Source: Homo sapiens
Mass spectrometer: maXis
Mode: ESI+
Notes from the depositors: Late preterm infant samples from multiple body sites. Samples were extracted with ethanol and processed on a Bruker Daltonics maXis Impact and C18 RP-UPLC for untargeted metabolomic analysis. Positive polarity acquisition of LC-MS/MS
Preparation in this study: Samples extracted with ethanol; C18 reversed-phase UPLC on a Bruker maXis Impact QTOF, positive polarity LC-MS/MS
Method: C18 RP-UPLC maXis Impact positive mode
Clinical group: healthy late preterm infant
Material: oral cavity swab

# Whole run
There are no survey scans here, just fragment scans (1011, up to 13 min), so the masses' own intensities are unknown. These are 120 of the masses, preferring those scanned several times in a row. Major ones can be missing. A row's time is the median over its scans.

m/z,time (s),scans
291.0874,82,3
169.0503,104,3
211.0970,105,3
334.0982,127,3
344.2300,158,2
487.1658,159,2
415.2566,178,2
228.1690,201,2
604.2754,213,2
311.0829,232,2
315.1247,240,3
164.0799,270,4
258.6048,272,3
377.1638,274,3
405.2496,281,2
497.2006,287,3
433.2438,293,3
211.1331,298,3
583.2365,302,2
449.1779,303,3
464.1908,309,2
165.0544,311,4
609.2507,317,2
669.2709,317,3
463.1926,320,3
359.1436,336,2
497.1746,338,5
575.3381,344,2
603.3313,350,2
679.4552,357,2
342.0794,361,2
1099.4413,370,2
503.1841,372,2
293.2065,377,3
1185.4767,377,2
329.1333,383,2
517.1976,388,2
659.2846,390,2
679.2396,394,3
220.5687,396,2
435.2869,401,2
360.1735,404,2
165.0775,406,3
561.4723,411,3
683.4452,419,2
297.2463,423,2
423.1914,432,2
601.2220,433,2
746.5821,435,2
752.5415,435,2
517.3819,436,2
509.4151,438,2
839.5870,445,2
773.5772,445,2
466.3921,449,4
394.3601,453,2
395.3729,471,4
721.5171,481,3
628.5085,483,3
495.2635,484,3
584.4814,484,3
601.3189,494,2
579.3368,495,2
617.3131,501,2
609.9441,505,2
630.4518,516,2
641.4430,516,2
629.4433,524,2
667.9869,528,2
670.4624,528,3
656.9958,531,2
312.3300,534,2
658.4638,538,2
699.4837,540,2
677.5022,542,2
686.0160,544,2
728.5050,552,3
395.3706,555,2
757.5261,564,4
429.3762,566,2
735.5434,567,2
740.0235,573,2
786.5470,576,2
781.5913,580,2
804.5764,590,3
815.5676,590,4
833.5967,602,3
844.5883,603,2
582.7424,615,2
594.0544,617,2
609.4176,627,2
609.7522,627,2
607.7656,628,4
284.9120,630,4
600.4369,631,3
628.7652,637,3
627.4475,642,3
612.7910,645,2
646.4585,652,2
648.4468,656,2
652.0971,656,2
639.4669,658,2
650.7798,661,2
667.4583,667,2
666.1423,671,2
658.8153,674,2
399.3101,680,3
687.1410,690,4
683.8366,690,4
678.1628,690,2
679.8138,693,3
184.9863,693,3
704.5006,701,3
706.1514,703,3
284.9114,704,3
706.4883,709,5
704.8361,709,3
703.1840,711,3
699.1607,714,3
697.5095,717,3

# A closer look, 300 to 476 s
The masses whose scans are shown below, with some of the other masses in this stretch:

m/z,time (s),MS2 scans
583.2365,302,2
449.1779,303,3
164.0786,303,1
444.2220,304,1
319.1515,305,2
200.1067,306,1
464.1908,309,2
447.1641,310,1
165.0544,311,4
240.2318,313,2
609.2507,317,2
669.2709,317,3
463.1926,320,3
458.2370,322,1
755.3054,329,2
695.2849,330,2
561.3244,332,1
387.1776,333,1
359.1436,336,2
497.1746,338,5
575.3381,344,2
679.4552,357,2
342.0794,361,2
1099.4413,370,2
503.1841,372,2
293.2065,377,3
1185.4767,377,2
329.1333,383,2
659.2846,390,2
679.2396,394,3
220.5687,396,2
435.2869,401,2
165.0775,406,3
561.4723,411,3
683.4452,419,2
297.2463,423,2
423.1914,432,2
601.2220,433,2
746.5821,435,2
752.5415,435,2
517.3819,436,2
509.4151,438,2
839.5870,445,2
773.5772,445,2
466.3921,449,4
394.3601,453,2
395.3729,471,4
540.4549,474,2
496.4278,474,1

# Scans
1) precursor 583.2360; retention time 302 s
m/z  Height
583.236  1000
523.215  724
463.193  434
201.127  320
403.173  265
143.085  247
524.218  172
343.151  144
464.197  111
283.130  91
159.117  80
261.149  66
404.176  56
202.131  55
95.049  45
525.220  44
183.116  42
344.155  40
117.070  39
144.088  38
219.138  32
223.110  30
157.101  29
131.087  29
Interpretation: Ion C26H40NaO13+, likely [M+Na]+ of C26H40O13; structure open. Estimated probability 0.73.
Annotated peaks:
- 95.049 C6H7O+
- 131.087 C10H11+
- 223.110 C14H16NaO+
- 283.130 C16H20NaO3+
- 343.151 C18H24NaO5+
- 403.173 C20H28NaO7+
- 463.193 C22H32NaO9+
- 523.215 C24H36NaO11+ (loss of C2H4O2)
- 583.236 precursor

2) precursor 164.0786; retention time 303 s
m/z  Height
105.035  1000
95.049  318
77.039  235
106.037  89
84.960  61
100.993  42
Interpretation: Composition C10H11O2+; not identified further. What was isolated is the M+1 isotope of that ion. Estimated probability 0.97.

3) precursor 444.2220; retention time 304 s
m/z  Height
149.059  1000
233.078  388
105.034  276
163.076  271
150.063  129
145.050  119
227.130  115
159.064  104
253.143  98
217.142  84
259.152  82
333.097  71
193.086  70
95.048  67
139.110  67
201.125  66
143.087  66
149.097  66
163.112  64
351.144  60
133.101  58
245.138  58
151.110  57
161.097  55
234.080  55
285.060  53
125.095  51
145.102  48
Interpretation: Ion C21H34NO9+, likely [M+NH4]+ of C21H30O9; structure open. A better scan would help confirm this. Estimated probability 0.74.
Annotated peaks:
- 95.048 C6H7O+
- 105.034 C7H5O+
- 133.101 C10H13+
- 143.087 C11H11+
- 145.050 C6H9O4+
- 145.102 C11H13+
- 149.059 C9H9O2+
- 149.097 C10H13O+
- 159.064 C7H11O4+
- 161.097 C11H13O+
- 163.076 C10H11O2+
- 163.112 C11H15O+
- 193.086 C11H13O3+
- 227.130 C12H19O4+
- 245.138 C12H21O5+
- 253.143 C14H21O4+
- 285.060 C12H13O8+
- 351.144 C18H23O7+

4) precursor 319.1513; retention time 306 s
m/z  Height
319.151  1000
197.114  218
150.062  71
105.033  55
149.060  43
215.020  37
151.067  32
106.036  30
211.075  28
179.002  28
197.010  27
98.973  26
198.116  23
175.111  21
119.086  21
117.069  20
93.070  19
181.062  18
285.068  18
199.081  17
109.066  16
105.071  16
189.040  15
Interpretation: Composition C16H24NaO5+; not identified further. A better scan would help confirm this.

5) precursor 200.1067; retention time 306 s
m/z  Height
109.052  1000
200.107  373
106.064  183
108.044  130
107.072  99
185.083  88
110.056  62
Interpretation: Tentatively 3-(4-methylanilino)phenol, Cc1ccc(Nc2cccc(O)c2)cc1 or a related isomer (C13H13NO, [M+H]+). Estimated probability 0.50. Likely class: Benzene and substituted derivatives.
Annotated peaks:
- 106.064 C7H8N+ (loss of C6H6O)
- 108.044 C6H6NO+ (loss of C7H8)
- 200.107 precursor

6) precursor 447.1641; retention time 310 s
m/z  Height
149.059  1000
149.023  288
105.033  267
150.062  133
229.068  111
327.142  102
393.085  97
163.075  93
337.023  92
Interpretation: Ion formula probably C23H27O9+. Estimated probability 0.90. Likely class: Benzene and substituted derivatives.
Ranked candidates for C23H26O9 [M+H]+:
- O=C(OCCOCCOCCOCCOC(=O)c1ccccc1C(=O)O)c1ccccc1 (in silico) 0.13
- O=C(OCCOCCOC(=O)c1ccccc1C(=O)OCCOCCO)c1ccccc1 (in silico) 0.06
- none of these 0.81
Annotated peaks:
- 105.033 C7H5O+
- 149.023 C8H5O3+
- 149.059 C9H9O2+
- 163.075 C10H11O2+
- 229.068 C17H9O+

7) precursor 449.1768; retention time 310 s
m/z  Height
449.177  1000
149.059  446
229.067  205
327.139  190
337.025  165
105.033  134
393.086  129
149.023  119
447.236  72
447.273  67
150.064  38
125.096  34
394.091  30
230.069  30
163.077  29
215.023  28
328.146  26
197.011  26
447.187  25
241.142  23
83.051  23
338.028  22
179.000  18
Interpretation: Comes out with scan 3, and the two masses fit one molecule, C21H30O9, as [M+NH4]+ there and [M+Na]+ here. So this ion is probably C21H30NaO9+.
Annotated peaks:
- 83.051 C5H7O+
- 125.096 C8H13O+
- 163.077 C10H11O2+
- 197.011 C8H5O6+
- 449.177 precursor

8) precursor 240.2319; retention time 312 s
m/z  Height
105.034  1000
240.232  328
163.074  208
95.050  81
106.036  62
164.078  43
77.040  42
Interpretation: Composition C15H30NO+; not identified further. A better scan would help confirm this.

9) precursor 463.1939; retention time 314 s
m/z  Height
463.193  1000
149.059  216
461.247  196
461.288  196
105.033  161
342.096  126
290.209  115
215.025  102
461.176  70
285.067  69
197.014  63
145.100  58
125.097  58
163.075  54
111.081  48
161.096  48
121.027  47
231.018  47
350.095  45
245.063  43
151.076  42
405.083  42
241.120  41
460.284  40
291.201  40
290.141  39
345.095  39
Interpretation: Ion C22H32NaO9+, likely [M+Na]+ of C22H32O9; structure open. A better scan would help confirm this. Estimated probability 0.83.
Annotated peaks:
- 111.081 C7H11O+
- 125.097 C8H13O+
- 151.076 C9H11O2+
- 241.120 C14H18NaO2+
- 345.095 C16H18NaO7+
- 463.193 precursor

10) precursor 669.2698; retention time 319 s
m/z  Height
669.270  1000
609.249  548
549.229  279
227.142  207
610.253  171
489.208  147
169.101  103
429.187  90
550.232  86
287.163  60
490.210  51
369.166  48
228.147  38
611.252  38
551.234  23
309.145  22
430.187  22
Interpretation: Ion formula probably C30H46NaO15+. A better scan would help confirm this. Estimated probability 0.70.
Annotated peaks:
- 309.145 C18H22NaO3+
- 369.166 C20H26NaO5+
- 429.187 C22H30NaO7+
- 489.208 C24H34NaO9+
- 549.229 C26H38NaO11+
- 609.249 C28H42NaO13+ (loss of C2H4O2)
- 669.270 precursor

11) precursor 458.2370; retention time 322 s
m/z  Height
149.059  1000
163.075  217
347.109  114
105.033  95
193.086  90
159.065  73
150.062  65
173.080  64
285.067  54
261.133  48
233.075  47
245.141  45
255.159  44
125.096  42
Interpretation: Appears at about the same time as scan 9, and the two masses fit one molecule, C22H32O9, as [M+Na]+ there and [M+NH4]+ here. So this ion is probably C22H36NO9+.
Annotated peaks:
- 105.033 C7H5O+
- 125.096 C8H13O+
- 149.059 C9H9O2+
- 159.065 C7H11O4+
- 163.075 C10H11O2+
- 193.086 C11H13O3+
- 245.141 C12H21O5+
- 255.159 C14H23O4+
- 261.133 C12H21O6+

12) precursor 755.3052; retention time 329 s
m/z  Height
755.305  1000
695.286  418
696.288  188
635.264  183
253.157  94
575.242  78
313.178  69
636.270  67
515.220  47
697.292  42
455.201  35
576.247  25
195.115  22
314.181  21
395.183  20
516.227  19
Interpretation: Ion formula probably C34H52NaO17+. Estimated probability 0.67.
Annotated peaks:
- 253.157 C16H22NaO+
- 515.220 C24H35O12+
- 575.242 C26H39O14+
- 695.286 C32H48NaO15+ (loss of C2H4O2)

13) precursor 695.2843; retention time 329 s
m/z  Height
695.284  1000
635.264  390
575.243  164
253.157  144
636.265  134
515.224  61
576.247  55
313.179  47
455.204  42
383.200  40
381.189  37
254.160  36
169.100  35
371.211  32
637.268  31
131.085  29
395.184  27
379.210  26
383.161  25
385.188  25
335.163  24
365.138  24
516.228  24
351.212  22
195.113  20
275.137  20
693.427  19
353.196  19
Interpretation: Precursor loses C2H4O2 to 635.264, C6H12O6 to 515.224.

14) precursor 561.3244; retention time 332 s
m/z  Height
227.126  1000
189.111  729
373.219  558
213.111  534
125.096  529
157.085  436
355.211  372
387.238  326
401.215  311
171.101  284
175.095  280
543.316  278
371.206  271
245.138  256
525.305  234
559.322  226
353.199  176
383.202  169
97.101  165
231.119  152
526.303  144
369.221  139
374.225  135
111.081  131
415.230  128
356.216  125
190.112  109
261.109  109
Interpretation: Composition C28H49O11+; not identified further.

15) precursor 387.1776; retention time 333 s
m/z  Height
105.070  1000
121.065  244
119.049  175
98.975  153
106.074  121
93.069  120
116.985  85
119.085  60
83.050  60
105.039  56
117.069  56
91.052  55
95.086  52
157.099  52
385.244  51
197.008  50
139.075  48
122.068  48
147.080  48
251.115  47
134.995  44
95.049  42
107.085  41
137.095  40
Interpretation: Ion C22H27O6+, likely [M+H]+ of C22H26O6; structure open. Estimated probability 0.86.
Ranked candidates for C22H26O6 [M+H]+:
- Cc1ccc(C2OC3COC(c4ccc(C)cc4)OC3C(C(O)CO)O2)cc1 0.51
- Cc1ccc(C2OCC(C3OC(c4ccc(C)cc4)OC3C(O)CO)O2)cc1 0.05
- Cc1ccc(C2OCC(C(O)C(O)C3COC(c4ccc(C)cc4)O3)O2)cc1 0.04
- none of these 0.40
Annotated peaks:
- 83.050 C5H7O+
- 93.069 C7H9+
- 95.049 C6H7O+
- 95.086 C7H11+
- 105.070 C8H9+
- 107.085 C8H11+
- 117.069 C9H9+
- 119.049 C8H7O+
- 119.085 C9H11+
- 121.065 C8H9O+
- 134.995 C3H3O6+
- 139.075 C8H11O2+
- 147.080 C10H11O+
- 197.008 C8H5O6+

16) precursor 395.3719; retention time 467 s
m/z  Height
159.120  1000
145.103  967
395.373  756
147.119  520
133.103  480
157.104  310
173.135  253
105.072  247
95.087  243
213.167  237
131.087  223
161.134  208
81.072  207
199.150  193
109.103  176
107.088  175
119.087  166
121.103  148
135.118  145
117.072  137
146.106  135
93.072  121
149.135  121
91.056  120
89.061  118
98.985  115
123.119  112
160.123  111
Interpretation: Ion formula probably C29H47+. Estimated probability 0.89. Likely class: Steroids and steroid derivatives. A better scan would help confirm this.
Annotated peaks:
- 81.072 C6H9+
- 91.056 C7H7+
- 93.072 C7H9+
- 95.087 C7H11+
- 105.072 C8H9+
- 107.088 C8H11+
- 109.103 C8H13+
- 117.072 C9H9+
- 119.087 C9H11+
- 121.103 C9H13+
- 123.119 C9H15+
- 131.087 C10H11+
- 133.103 C10H13+
- 135.118 C10H15+
- 145.103 C11H13+
- 147.119 C11H15+
- 159.120 C12H15+
- 161.134 C12H17+
- 173.135 C13H17+
- 199.150 C15H19+
- 213.167 C16H21+
- 395.373 precursor

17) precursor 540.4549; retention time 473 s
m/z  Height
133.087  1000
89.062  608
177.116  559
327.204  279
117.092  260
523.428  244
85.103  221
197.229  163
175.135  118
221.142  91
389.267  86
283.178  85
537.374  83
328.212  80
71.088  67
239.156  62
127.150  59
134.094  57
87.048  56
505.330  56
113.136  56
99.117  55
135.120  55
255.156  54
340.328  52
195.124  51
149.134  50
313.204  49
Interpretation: Ion formula probably C29H58N5O4+. This spectrum alone may not be enough to confirm it. Estimated probability 0.61.
Annotated peaks:
- 85.103 C6H13+
- 99.117 C7H15+
- 117.092 C6H13O2+
- 127.150 C9H19+
- 134.094 C4H12N3O2+
- 149.134 C11H17+
- 175.135 C9H19O3+
- 177.116 C9H13N4+
- 195.124 C9H15N4O+
- 197.229 C14H29+
- 221.142 C11H17N4O+
- 239.156 C16H19N2+
- 283.178 C13H23N4O3+
- 327.204 C15H27N4O4+
- 523.428 C29H55N4O4+ (loss of NH3)

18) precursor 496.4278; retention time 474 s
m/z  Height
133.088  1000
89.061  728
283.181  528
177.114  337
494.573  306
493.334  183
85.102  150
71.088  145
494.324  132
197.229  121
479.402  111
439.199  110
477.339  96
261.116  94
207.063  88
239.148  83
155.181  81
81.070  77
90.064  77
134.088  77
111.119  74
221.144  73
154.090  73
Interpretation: Ion C26H58NO7+, likely [M+NH4]+ of C26H54O7; structure open. A better scan would help confirm this. Estimated probability 0.82.
Ranked candidates for C26H54O7 [M+NH4]+:
- 3,6,9,12,15,18-Hexaoxadotriacontan-1-ol, CCCCCCCCCCCCCCOCCOCCOCCOCCOCCOCCO 0.28
- CCCCCCCCCCCCC(C)OCCOCCOCCOCCOCCOCCO (in silico) 0.05
- none of these 0.67
Annotated peaks:
- 81.070 C6H9+
- 85.102 C6H13+
- 111.119 C8H15+
- 155.181 C11H23+
- 197.229 C14H29+
- 239.148 C10H23O6+
- 479.402 C26H55O7+ (loss of NH3)

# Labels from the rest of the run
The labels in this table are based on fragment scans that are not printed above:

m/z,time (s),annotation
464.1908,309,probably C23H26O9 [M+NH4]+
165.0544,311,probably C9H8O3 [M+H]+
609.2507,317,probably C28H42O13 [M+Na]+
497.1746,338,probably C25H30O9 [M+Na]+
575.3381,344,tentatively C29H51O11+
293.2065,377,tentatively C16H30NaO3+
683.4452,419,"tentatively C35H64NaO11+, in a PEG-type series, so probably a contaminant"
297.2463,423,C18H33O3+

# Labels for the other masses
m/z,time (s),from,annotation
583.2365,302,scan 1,probably C26H40O13 [M+Na]+
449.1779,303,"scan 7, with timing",probably [M+Na]+ of the molecule that gives 444.2220 (C21H30O9)
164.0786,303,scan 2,perhaps an isotope peak of C10H11O2+
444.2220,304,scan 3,probably C21H30O9 [M+NH4]+
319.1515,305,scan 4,probably C16H24NaO5+
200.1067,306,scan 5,"tentatively 3-(4-methylanilino)phenol or an isomer, C13H13NO [M+H]+"
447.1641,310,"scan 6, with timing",probably [M+H]+ of the molecule that gives 464.1908 (C23H26O9)
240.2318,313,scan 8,probably C15H30NO+
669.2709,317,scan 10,tentatively C30H46NaO15+
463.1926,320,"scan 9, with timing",probably [M+Na]+ of the molecule that gives 458.2370 (C22H32O9)
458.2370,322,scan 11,probably C22H32O9 [M+NH4]+
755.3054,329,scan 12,tentatively C34H52NaO17+
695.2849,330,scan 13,no label
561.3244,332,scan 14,probably C28H49O11+
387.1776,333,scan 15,probably C22H26O6 [M+H]+
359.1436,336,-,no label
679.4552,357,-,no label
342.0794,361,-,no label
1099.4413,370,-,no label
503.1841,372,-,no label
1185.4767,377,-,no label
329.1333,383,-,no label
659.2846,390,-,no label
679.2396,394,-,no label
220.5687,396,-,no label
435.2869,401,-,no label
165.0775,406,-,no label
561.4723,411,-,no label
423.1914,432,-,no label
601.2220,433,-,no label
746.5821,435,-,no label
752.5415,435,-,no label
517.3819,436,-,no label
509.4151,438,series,"likely an ethoxylated polymer, one of a series with steps of C2H4O"
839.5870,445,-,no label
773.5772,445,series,"likely an ethoxylated polymer, one of a series with steps of C2H4O"
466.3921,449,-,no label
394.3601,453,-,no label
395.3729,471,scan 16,tentatively C29H47+
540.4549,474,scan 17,tentatively C29H58N5O4+
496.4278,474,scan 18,"probably C26H54O7 [M+NH4]+, in a PEG-type series, so probably a contaminant"

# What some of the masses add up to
- At 304 s, 2 masses probably come from one molecule, C21H30O9: 444.2220 [M+NH4]+ and 449.1779 [M+Na]+.
- At 309 s, 2 masses probably come from one molecule, C23H26O9: 464.1908 [M+NH4]+ and 447.1641 [M+H]+.
- At 322 s, 2 masses probably come from one molecule, C22H32O9: 458.2370 [M+NH4]+ and 463.1926 [M+Na]+.